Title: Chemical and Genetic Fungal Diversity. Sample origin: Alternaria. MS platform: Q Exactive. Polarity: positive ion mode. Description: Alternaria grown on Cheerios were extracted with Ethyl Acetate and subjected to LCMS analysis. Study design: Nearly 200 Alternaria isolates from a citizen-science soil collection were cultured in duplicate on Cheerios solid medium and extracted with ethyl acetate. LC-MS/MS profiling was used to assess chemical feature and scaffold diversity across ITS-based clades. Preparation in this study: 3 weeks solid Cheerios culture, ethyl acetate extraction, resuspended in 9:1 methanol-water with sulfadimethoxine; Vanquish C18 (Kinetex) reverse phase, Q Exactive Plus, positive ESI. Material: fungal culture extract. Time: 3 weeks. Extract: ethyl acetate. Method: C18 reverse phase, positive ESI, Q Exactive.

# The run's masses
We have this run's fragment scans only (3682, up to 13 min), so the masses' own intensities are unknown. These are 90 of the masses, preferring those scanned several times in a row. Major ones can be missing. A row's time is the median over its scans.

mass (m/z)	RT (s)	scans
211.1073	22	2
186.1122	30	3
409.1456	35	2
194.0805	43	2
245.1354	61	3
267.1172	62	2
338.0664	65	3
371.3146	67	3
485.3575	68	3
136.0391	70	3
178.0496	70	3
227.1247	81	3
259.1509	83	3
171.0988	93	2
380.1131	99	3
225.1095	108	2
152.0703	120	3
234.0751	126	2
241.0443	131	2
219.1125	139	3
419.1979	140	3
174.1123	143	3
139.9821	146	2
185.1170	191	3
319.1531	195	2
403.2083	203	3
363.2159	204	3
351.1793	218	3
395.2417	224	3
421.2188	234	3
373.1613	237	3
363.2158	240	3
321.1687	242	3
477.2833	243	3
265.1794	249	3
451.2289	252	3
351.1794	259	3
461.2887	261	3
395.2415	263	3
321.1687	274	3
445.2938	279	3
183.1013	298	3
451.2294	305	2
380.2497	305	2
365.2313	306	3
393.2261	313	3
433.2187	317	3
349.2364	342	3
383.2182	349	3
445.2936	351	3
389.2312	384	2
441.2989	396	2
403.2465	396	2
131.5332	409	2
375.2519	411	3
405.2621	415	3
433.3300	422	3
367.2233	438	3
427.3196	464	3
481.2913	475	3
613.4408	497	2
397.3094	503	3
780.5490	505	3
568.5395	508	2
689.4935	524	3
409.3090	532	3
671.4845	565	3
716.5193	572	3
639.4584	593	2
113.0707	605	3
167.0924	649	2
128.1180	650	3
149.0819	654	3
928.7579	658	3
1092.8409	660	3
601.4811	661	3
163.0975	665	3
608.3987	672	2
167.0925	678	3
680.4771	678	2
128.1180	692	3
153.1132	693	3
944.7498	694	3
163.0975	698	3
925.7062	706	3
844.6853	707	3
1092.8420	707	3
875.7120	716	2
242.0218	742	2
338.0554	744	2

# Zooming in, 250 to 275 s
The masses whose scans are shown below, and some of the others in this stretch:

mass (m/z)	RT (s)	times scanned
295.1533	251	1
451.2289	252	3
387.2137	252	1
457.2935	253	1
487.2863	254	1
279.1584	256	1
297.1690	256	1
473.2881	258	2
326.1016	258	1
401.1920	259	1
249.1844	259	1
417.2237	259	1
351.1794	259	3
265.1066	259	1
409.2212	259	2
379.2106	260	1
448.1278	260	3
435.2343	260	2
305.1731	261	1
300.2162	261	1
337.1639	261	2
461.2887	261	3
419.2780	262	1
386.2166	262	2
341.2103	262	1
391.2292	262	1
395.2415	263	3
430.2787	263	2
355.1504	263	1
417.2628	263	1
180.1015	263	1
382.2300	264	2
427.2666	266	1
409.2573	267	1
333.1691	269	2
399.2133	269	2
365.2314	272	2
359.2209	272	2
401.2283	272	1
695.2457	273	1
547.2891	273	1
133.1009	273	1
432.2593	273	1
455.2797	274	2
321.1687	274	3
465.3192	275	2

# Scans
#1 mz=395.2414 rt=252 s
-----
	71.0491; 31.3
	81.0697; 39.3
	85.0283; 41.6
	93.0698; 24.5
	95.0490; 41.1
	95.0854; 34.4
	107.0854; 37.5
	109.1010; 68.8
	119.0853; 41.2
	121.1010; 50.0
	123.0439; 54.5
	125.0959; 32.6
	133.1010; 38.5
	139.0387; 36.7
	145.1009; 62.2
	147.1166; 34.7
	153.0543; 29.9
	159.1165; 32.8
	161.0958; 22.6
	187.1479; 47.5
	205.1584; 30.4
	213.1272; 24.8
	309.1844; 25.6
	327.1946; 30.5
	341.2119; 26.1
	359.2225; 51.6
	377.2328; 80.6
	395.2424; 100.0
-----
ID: Ion formula C22H35O6+; adduct and structure open. Estimated probability 1.00. Likely class: Prenol lipids.
Peak formulas, by exact mass: 395.2424 C22H35O6+ precursor; 377.2328 C22H33O5+ (H2O lost); 327.1946 C21H27O3+; 309.1844 C21H25O2+; 213.1272 C15H17O+; 205.1584 C14H21O+ (C8H14O5 lost); 187.1479 C14H19+; 161.0958 C11H13O+; 159.1165 C12H15+; 153.0543 C8H9O3+; 145.1009 C11H13+; 139.0387 C7H7O3+; 125.0959 C8H13O+; 123.0439 C7H7O2+; 119.0853 C9H11+; 109.1010 C8H13+; 107.0854 C8H11+; 95.0854 C7H11+; 95.0490 C6H7O+; 93.0698 C7H9+; 85.0283 C4H5O2+; 81.0697 C6H9+; 71.0491 C4H7O+

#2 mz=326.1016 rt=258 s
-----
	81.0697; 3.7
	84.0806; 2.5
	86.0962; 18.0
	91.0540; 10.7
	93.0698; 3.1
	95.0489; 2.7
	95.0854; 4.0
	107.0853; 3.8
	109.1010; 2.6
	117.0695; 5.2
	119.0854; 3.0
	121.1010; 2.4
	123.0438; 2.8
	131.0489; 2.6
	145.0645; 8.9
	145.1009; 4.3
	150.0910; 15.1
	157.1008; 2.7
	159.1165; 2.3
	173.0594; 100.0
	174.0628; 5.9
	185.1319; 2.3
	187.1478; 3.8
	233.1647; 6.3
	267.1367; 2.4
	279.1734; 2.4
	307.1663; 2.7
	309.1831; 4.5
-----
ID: Ion formula C18H16NO5+; adduct and structure open. Estimated probability 1.00. Likely class: Benzene and substituted derivatives.
Peak formulas, by exact mass: 173.0594 C11H9O2+ (C7H7NO3 lost); 145.0645 C10H9O+ (C8H7NO4 lost); 117.0695 C9H9+; 91.0540 C7H7+

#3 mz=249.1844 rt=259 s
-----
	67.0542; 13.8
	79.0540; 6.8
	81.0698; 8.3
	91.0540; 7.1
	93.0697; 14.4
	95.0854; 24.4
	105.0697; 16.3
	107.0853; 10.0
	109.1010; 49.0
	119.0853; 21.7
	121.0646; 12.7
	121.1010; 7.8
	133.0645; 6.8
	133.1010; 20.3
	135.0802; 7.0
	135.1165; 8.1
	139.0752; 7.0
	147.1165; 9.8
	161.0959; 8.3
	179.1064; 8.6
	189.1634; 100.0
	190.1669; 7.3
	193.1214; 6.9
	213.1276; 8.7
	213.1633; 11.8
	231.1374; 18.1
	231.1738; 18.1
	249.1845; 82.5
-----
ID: Ion formula C16H25O2+; adduct and structure open. Estimated probability 1.00.
Peak formulas, by exact mass: 249.1845 C16H25O2+ precursor; 231.1738 C16H23O+ (H2O lost); 213.1633 C16H21+ (2 H2O lost); 193.1214 C12H17O2+ (C4H8 lost); 189.1634 C14H21+ (C2H4O2 lost); 179.1064 C11H15O2+ (C5H10 lost); 161.0959 C11H13O+ (C5H12O lost); 139.0752 C8H11O2+ (C8H14 lost); 135.1165 C10H15+ (C6H10O2 lost); 135.0802 C9H11O+ (C7H14O lost); 133.0645 C9H9O+ (C7H16O lost); 121.0646 C8H9O+ (C8H16O lost); 119.0853 C9H11+ (C7H14O2 lost); 109.1010 C8H13+ (C8H12O2 lost); 107.0853 C8H11+ (C8H14O2 lost); 105.0697 C8H9+ (C8H16O2 lost); 95.0854 C7H11+ (C9H14O2 lost); 93.0697 C7H9+ (C9H16O2 lost); 91.0540 C7H7+ (C9H18O2 lost); 81.0698 C6H9+ (C10H16O2 lost); 79.0540 C6H7+ (C10H18O2 lost); 67.0542 C5H7+ (C11H18O2 lost)

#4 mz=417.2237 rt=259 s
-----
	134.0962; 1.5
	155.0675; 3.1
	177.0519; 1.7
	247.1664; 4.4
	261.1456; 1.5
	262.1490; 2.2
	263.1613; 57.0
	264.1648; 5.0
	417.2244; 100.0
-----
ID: C22H34NaO6+; most likely C22H34O6 as [M+Na]+. No structure assigned. Estimated probability 0.95. Likely class: Prenol lipids.
Chance of each structure for C22H34O6 [M+Na]+: Guignardone W, COC1CC(O)C2=C(CC3C(C(C)=CCC(O)C(C)(C)O)CCC3(C)O2)C1=O 0.15; not listed 0.85
Peak formulas, by exact mass: 417.2244 C22H34NaO6+ precursor; 263.1613 C14H24NaO3+ (C8H10O3 lost); 247.1664 C14H24NaO2+ (C8H10O4 lost); 155.0675 C6H12NaO3+

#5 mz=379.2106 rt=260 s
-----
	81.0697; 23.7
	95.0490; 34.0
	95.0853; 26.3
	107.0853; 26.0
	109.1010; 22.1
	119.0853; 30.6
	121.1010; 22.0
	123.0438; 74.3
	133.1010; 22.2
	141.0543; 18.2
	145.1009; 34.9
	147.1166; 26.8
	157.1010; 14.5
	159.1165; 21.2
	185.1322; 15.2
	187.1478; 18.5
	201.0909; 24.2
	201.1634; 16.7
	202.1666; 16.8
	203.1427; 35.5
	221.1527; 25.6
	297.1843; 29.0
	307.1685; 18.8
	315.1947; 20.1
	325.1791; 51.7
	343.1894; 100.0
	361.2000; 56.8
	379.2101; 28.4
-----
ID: C21H31O6+; most likely C21H30O6 as [M+H]+. No structure assigned. Estimated probability 0.94.
Peak formulas, by exact mass: 379.2101 C21H31O6+ precursor; 361.2000 C21H29O5+ (H2O lost); 343.1894 C21H27O4+ (2 H2O lost); 325.1791 C21H25O3+ (3 H2O lost); 315.1947 C20H27O3+ (CH2O2 + H2O lost); 307.1685 C21H23O2+; 297.1843 C20H25O2+; 221.1527 C14H21O2+ (C7H10O4 lost); 203.1427 C14H19O+ (C7H12O5 lost); 201.1634 C15H21+ (C6H10O6 lost); 201.0909 C13H13O2+ (C8H18O4 lost); 187.1478 C14H19+ (C7H12O6 lost); 185.1322 C14H17+ (C7H14O6 lost); 159.1165 C12H15+; 157.1010 C12H13+; 145.1009 C11H13+; 141.0543 C7H9O3+; 123.0438 C7H7O2+; 119.0853 C9H11+; 109.1010 C8H13+; 107.0853 C8H11+; 95.0853 C7H11+; 95.0490 C6H7O+; 81.0697 C6H9+

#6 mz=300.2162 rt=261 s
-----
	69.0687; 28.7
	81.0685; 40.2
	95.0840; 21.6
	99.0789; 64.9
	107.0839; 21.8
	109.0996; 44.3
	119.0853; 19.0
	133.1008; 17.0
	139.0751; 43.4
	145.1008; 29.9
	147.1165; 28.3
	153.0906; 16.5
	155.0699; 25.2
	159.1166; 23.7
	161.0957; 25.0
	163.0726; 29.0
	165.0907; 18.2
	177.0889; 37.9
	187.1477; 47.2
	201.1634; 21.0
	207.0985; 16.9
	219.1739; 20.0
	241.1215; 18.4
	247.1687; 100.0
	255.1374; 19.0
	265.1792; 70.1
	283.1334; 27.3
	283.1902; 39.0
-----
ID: C16H30NO4+; most likely C16H26O4 as [M+NH4]+. No structure assigned. Estimated probability 0.99.
Peak formulas, by exact mass: 283.1902 C16H27O4+ (NH3 lost); 265.1792 C16H25O3+ (H2O + NH3 lost); 247.1687 C16H23O2+ (2 H2O + NH3 lost); 219.1739 C15H23O+; 201.1634 C15H21+; 187.1477 C14H19+; 165.0907 C10H13O2+; 161.0957 C11H13O+; 159.1166 C12H15+; 155.0699 C8H11O3+ (C8H19NO lost); 153.0906 C9H13O2+ (C7H17NO2 lost); 145.1008 C11H13+; 139.0751 C8H11O2+ (C8H19NO2 lost); 119.0853 C9H11+

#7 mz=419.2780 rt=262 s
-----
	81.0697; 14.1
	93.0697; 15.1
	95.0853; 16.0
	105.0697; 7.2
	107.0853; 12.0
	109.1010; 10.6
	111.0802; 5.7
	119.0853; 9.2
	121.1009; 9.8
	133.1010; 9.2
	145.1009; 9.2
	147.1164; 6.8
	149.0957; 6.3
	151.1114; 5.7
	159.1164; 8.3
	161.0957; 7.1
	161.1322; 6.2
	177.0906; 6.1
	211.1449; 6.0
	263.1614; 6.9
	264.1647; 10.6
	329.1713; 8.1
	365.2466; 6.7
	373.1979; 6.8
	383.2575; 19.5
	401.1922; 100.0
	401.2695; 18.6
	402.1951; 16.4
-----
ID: C25H39O5+; most likely C25H38O5 as [M+H]+. No structure assigned.

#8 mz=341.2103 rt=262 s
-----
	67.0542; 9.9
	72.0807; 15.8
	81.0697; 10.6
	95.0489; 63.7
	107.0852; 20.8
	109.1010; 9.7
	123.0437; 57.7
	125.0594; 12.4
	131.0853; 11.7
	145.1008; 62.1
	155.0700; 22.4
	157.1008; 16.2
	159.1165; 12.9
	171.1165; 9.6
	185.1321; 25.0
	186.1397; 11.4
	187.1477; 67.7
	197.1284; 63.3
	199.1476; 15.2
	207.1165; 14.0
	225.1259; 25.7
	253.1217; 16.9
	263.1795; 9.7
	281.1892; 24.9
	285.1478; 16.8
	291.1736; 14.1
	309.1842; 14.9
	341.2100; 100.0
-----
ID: Ion formula C22H29O3+; adduct and structure open. Estimated probability 1.00.
Peak formulas, by exact mass: 341.2100 C22H29O3+ precursor; 309.1842 C21H25O2+ (CH4O lost); 291.1736 C21H23O+; 285.1478 C18H21O3+ (C4H8 lost); 281.1892 C20H25O+ (C2H4O2 lost); 263.1795 C20H23+ (C2H6O3 lost); 253.1217 C17H17O2+ (C5H12O lost); 207.1165 C16H15+ (C6H14O3 lost); 199.1476 C15H19+ (C7H10O3 lost); 187.1477 C14H19+ (C8H10O3 lost); 186.1397 C14H18+•; 185.1321 C14H17+ (C8H12O3 lost); 171.1165 C13H15+ (C9H14O3 lost); 159.1165 C12H15+ (C10H14O3 lost); 157.1008 C12H13+ (C10H16O3 lost); 155.0700 C8H11O3+ (C14H18 lost); 145.1008 C11H13+ (C11H16O3 lost); 131.0853 C10H11+; 125.0594 C7H9O2+; 123.0437 C7H7O2+; 109.1010 C8H13+; 107.0852 C8H11+; 95.0489 C6H7O+; 81.0697 C6H9+; 67.0542 C5H7+

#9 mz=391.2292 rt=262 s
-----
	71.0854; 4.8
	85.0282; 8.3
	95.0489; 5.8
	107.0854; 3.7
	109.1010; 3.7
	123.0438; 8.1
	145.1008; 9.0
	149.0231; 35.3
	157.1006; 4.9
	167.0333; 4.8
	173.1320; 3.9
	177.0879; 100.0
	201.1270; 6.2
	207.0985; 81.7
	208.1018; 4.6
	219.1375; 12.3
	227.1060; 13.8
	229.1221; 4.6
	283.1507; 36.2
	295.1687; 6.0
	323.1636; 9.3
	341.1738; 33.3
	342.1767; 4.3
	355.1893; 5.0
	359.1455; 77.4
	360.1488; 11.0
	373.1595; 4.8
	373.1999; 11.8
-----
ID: [M+H]+ of C15H30N6O6; probably Hexa(methoxymethyl)melamine, COCN(COC)c1nc(N(COC)COC)nc(N(COC)COC)n1 or a near isomer. Estimated probability 0.78. Likely class: Organonitrogen compounds.
Chance of each structure for C15H30N6O6 [M+H]+: Hexa(methoxymethyl)melamine, COCN(COC)c1nc(N(COC)COC)nc(N(COC)COC)n1 0.43; not listed 0.57
Peak formulas, by exact mass: 207.0985 C8H11N6O+; 177.0879 C7H9N6+; 167.0333 C8H7O4+; 149.0231 C8H5O3+; 145.1008 C11H13+; 123.0438 C7H7O2+; 95.0489 C6H7O+; 85.0282 C4H5O2+; 71.0854 C5H11+

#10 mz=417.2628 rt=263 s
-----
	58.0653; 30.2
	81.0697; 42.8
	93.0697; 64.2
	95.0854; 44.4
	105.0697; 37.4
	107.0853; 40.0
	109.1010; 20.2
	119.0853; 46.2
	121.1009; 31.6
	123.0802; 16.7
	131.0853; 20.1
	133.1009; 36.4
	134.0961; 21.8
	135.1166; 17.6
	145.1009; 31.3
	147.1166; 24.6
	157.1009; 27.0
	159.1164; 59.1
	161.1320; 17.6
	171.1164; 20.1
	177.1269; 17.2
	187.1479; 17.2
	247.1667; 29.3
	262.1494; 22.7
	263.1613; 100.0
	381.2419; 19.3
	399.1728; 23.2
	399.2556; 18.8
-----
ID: C25H37O5+; most likely C25H36O5 as [M+H]+. No structure assigned. Estimated probability 0.75.
Peak formulas, by exact mass: 381.2419 C25H33O3+ (2 H2O lost); 187.1479 C14H19+; 177.1269 C12H17O+; 171.1164 C13H15+; 161.1320 C12H17+; 159.1164 C12H15+; 157.1009 C12H13+; 145.1009 C11H13+; 135.1166 C10H15+; 131.0853 C10H11+; 123.0802 C8H11O+; 119.0853 C9H11+; 109.1010 C8H13+; 107.0853 C8H11+; 105.0697 C8H9+; 95.0854 C7H11+; 93.0697 C7H9+; 81.0697 C6H9+

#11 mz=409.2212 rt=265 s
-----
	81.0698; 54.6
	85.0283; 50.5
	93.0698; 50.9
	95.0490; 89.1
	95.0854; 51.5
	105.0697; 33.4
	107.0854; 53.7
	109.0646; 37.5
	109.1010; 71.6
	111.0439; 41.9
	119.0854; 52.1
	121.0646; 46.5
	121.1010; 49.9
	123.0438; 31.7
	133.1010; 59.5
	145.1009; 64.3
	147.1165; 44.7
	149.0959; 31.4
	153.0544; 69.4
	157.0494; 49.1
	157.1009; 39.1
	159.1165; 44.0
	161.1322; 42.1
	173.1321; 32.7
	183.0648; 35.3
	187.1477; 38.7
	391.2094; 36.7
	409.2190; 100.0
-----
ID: C22H33O7+; most likely C22H32O7 as [M+H]+. No structure assigned. Estimated probability 0.87.
Peak formulas, by exact mass: 409.2190 C22H33O7+ precursor; 187.1477 C14H19+; 183.0648 C9H11O4+; 173.1321 C13H17+; 161.1322 C12H17+; 159.1165 C12H15+; 157.1009 C12H13+; 157.0494 C7H9O4+; 153.0544 C8H9O3+; 149.0959 C10H13O+; 145.1009 C11H13+; 123.0438 C7H7O2+; 121.0646 C8H9O+; 119.0854 C9H11+; 111.0439 C6H7O2+; 109.1010 C8H13+; 109.0646 C7H9O+; 107.0854 C8H11+; 105.0697 C8H9+; 95.0854 C7H11+; 95.0490 C6H7O+; 93.0698 C7H9+; 85.0283 C4H5O2+; 81.0698 C6H9+

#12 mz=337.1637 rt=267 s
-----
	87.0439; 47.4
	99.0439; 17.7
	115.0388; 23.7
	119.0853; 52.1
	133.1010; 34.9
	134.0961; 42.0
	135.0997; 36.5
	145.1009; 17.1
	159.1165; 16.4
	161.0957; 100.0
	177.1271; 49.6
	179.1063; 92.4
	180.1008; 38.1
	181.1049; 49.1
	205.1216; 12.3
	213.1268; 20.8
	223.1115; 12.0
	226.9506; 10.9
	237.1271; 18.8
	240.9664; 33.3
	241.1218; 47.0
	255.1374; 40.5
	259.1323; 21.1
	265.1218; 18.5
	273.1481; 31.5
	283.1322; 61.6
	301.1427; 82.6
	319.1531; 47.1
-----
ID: Losses from the precursor: H2O to 319.1531, 2 H2O to 301.1427, 3 H2O to 283.1322, CH2O2 + H2O to 273.1481. Small ions: 159.1165 C12H15+, 145.1009 C11H13+, 134.0961 C9H12N+, 119.0853 C9H11+, 115.0388 C5H7O3+, 99.0439 C5H7O2+, 87.0439 C4H7O2+. Formula: undetermined. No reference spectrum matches.

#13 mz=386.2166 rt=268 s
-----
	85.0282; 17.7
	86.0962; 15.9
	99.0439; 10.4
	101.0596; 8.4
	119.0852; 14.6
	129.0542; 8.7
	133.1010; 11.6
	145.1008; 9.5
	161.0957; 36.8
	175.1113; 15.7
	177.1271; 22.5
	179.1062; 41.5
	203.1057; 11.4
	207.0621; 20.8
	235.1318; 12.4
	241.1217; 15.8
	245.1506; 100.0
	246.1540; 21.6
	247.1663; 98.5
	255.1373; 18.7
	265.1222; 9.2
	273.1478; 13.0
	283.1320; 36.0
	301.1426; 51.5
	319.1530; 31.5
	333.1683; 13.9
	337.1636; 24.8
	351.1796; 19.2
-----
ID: C19H32NO7+; most likely C19H28O7 as [M+NH4]+. No structure assigned. This scan alone may not settle the call. Estimated probability 0.91.
Peak formulas, by exact mass: 351.1796 C19H27O6+ (H2O + NH3 lost); 337.1636 C18H25O6+; 333.1683 C19H25O5+ (2 H2O + NH3 lost); 319.1530 C18H23O5+; 301.1426 C18H21O4+; 283.1320 C18H19O3+; 273.1478 C17H21O3+; 255.1373 C17H19O2+; 241.1217 C16H17O2+; 235.1318 C14H19O3+ (C5H13NO4 lost); 203.1057 C13H15O2+; 179.1062 C11H15O2+; 177.1271 C12H17O+; 175.1113 C12H15O+; 161.0957 C11H13O+; 145.1008 C11H13+; 129.0542 C6H9O3+; 119.0852 C9H11+; 101.0596 C5H9O2+; 99.0439 C5H7O2+; 85.0282 C4H5O2+

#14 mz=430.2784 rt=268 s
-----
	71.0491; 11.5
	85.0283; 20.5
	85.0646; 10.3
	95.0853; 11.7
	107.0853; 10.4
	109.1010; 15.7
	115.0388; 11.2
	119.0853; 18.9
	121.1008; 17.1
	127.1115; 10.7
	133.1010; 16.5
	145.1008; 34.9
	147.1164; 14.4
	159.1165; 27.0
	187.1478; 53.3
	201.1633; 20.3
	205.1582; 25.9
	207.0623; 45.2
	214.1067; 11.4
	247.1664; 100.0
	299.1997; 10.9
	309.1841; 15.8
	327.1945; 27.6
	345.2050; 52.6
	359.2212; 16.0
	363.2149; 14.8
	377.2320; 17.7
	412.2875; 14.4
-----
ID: Tentative composition C22H40NO7+. This scan alone may not settle the call. Estimated probability 0.72.
Peak formulas, by exact mass: 377.2320 C22H33O5+ (2 H2O + NH3 lost); 363.2149 C21H31O5+; 359.2212 C22H31O4+; 345.2050 C21H29O4+; 327.1945 C21H27O3+; 299.1997 C20H27O2+; 214.1067 C10H16NO4+; 205.1582 C14H21O+; 201.1633 C15H21+; 187.1478 C14H19+; 159.1165 C12H15+; 145.1008 C11H13+; 127.1115 C8H15O+; 119.0853 C9H11+; 115.0388 C5H7O3+; 109.1010 C8H13+; 107.0853 C8H11+; 95.0853 C7H11+; 85.0646 C5H9O+; 85.0283 C4H5O2+; 71.0491 C4H7O+

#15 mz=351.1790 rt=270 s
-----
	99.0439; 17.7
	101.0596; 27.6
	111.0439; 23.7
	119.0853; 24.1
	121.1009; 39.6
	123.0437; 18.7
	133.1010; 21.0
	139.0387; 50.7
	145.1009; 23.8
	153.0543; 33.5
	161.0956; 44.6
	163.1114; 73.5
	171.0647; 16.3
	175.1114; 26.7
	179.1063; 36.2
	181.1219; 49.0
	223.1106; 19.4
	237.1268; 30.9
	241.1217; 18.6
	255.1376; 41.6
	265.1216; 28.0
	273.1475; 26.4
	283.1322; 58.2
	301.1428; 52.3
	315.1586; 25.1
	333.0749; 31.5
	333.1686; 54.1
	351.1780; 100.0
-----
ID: Comes out with scan 13, and together they fit one molecule, C19H28O7, as [M+NH4]+ there and [M+H-H2O]+ here. That would make the ion C19H27O6+.
Peak formulas, by exact mass: 351.1780 C19H27O6+ precursor; 333.1686 C19H25O5+ (H2O lost); 315.1586 C19H23O4+ (2 H2O lost); 301.1428 C18H21O4+; 283.1322 C18H19O3+; 273.1475 C17H21O3+ (C2H6O3 lost); 265.1216 C18H17O2+; 255.1376 C17H19O2+; 241.1217 C16H17O2+; 237.1268 C17H17O+; 223.1106 C16H15O+; 181.1219 C11H17O2+ (C8H10O4 lost); 179.1063 C11H15O2+ (C8H12O4 lost); 175.1114 C12H15O+ (C7H12O5 lost); 171.0647 C8H11O4+ (C11H16O2 lost); 163.1114 C11H15O+ (C8H12O5 lost); 161.0956 C11H13O+ (C8H14O5 lost); 153.0543 C8H9O3+ (C11H18O3 lost); 145.1009 C11H13+; 139.0387 C7H7O3+; 123.0437 C7H7O2+; 119.0853 C9H11+; 111.0439 C6H7O2+; 101.0596 C5H9O2+; 99.0439 C5H7O2+

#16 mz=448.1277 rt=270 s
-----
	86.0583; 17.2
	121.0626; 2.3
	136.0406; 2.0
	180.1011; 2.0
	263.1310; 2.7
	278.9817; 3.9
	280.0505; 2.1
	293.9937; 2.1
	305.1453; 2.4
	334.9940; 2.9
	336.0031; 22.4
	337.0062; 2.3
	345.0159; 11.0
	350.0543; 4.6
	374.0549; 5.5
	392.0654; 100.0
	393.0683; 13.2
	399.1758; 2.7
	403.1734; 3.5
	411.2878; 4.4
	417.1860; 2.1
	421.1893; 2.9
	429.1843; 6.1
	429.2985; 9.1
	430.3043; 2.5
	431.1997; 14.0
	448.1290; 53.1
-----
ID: Reads as metal adduct ion. Estimated probability 0.50.

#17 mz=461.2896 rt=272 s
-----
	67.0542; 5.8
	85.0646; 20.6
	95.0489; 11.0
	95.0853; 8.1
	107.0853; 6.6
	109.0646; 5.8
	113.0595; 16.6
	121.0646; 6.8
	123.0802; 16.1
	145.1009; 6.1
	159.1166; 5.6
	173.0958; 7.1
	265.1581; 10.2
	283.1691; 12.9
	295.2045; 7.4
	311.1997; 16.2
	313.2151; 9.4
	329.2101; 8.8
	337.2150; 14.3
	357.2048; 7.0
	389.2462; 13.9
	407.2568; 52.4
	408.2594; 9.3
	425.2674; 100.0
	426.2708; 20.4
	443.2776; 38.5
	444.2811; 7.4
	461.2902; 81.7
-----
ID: Ion formula C27H41O6+; adduct and structure open. Estimated probability 0.98. Likely class: Steroids and steroid derivatives.
Peak formulas, by exact mass: 461.2902 C27H41O6+ precursor; 443.2776 C27H39O5+ (H2O lost); 425.2674 C27H37O4+ (2 H2O lost); 407.2568 C27H35O3+ (3 H2O lost); 389.2462 C27H33O2+; 357.2048 C22H29O4+ (C5H12O2 lost); 329.2101 C21H29O3+ (C6H12O3 lost); 313.2151 C21H29O2+ (C6H12O4 lost); 311.1997 C21H27O2+ (C6H14O4 lost); 295.2045 C21H27O+ (C6H14O5 lost); 283.1691 C19H23O2+ (C8H18O4 lost); 173.0958 C12H13O+; 159.1166 C12H15+; 145.1009 C11H13+; 123.0802 C8H11O+; 121.0646 C8H9O+; 113.0595 C6H9O2+; 109.0646 C7H9O+; 107.0853 C8H11+; 95.0853 C7H11+; 95.0489 C6H7O+; 85.0646 C5H9O+; 67.0542 C5H7+

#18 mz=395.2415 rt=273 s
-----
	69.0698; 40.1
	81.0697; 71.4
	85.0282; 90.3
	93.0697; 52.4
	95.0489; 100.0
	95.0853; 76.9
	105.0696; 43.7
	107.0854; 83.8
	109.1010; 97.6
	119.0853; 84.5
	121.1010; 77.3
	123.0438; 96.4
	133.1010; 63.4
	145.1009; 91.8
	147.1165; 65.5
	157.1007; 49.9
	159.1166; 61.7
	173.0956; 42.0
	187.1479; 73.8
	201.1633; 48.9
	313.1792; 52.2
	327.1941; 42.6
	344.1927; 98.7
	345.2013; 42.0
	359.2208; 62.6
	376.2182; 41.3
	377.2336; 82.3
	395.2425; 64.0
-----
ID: This mass peaks at the same time as that of scan 4, and the two masses fit one molecule, C22H34O6, as [M+Na]+ there and [M+H]+ here. The ion is then C22H35O6+.
Peak formulas, by exact mass: 395.2425 C22H35O6+ precursor; 359.2208 C22H31O4+ (2 H2O lost); 327.1941 C21H27O3+; 313.1792 C20H25O3+; 201.1633 C15H21+ (C7H14O6 lost); 187.1479 C14H19+; 173.0956 C12H13O+; 159.1166 C12H15+; 157.1007 C12H13+; 145.1009 C11H13+; 123.0438 C7H7O2+; 119.0853 C9H11+; 109.1010 C8H13+; 107.0854 C8H11+; 105.0696 C8H9+; 95.0853 C7H11+; 95.0489 C6H7O+; 93.0697 C7H9+; 85.0282 C4H5O2+; 81.0697 C6H9+; 69.0698 C5H9+

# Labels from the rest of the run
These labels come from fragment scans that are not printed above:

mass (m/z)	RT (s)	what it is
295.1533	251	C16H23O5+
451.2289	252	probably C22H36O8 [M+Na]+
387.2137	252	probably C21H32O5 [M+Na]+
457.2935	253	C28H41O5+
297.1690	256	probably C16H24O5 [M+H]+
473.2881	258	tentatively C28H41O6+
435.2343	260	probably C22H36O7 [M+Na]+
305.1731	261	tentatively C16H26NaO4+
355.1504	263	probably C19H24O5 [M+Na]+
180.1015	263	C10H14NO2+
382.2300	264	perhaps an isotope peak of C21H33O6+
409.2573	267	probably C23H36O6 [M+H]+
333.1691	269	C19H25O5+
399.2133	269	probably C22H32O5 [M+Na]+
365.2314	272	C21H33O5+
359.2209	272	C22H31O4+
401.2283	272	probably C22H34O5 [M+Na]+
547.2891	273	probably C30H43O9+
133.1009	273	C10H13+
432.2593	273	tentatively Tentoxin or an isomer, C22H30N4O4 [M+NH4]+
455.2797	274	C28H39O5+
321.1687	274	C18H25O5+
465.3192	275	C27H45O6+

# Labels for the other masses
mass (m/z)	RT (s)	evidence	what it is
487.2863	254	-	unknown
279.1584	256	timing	probably [M+H-H2O]+ of the molecule that gives 297.1690 (C16H24O5)
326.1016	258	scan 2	C18H16NO5+
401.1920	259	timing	probably [M+Na]+ of the molecule that gives 379.2106 (C21H30O6)
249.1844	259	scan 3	C16H25O2+
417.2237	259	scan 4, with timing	probably [M+Na]+ of the molecule that gives 395.2415 (C22H34O6)
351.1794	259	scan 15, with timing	probably [M+H-H2O]+ of the molecule that gives 386.2166 (C19H28O7)
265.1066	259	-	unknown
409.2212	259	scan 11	probably C22H32O7 [M+H]+
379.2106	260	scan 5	probably C21H30O6 [M+H]+
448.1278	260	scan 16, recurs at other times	probably a metal adduct ion (perhaps background, or a peak's tail)
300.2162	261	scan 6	probably C16H26O4 [M+NH4]+
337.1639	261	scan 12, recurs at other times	unknown (perhaps background, or a peak's tail)
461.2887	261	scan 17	C27H41O6+
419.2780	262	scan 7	probably C25H38O5 [M+H]+
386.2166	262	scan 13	probably C19H28O7 [M+NH4]+
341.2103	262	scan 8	C22H29O3+
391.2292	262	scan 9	likely Hexa(methoxymethyl)melamine or an isomer, C15H30N6O6 [M+H]+, usually a lab contaminant
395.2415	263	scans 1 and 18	probably C22H34O6 [M+H]+
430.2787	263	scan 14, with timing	probably [M+NH4]+ of the molecule that gives 435.2343 (C22H36O7)
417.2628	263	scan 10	probably C25H36O5 [M+H]+
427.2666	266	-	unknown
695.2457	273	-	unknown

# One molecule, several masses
- At 256 s, 2 masses probably come from one molecule, C16H24O5: 297.1690 [M+H]+ and 279.1584 [M+H-H2O]+.
- At 260 s, 2 masses probably come from one molecule, C21H30O6: 379.2106 [M+H]+ and 401.1920 [M+Na]+.
- At 260 s, 2 masses probably come from one molecule, C22H36O7: 435.2343 [M+Na]+ and 430.2787 [M+NH4]+.
- At 262 s, 2 masses probably come from one molecule, C19H28O7: 386.2166 [M+NH4]+ and 351.1794 [M+H-H2O]+.
- At 263 s, 2 masses probably come from one molecule, C22H34O6: 395.2415 [M+H]+ and 417.2237 [M+Na]+.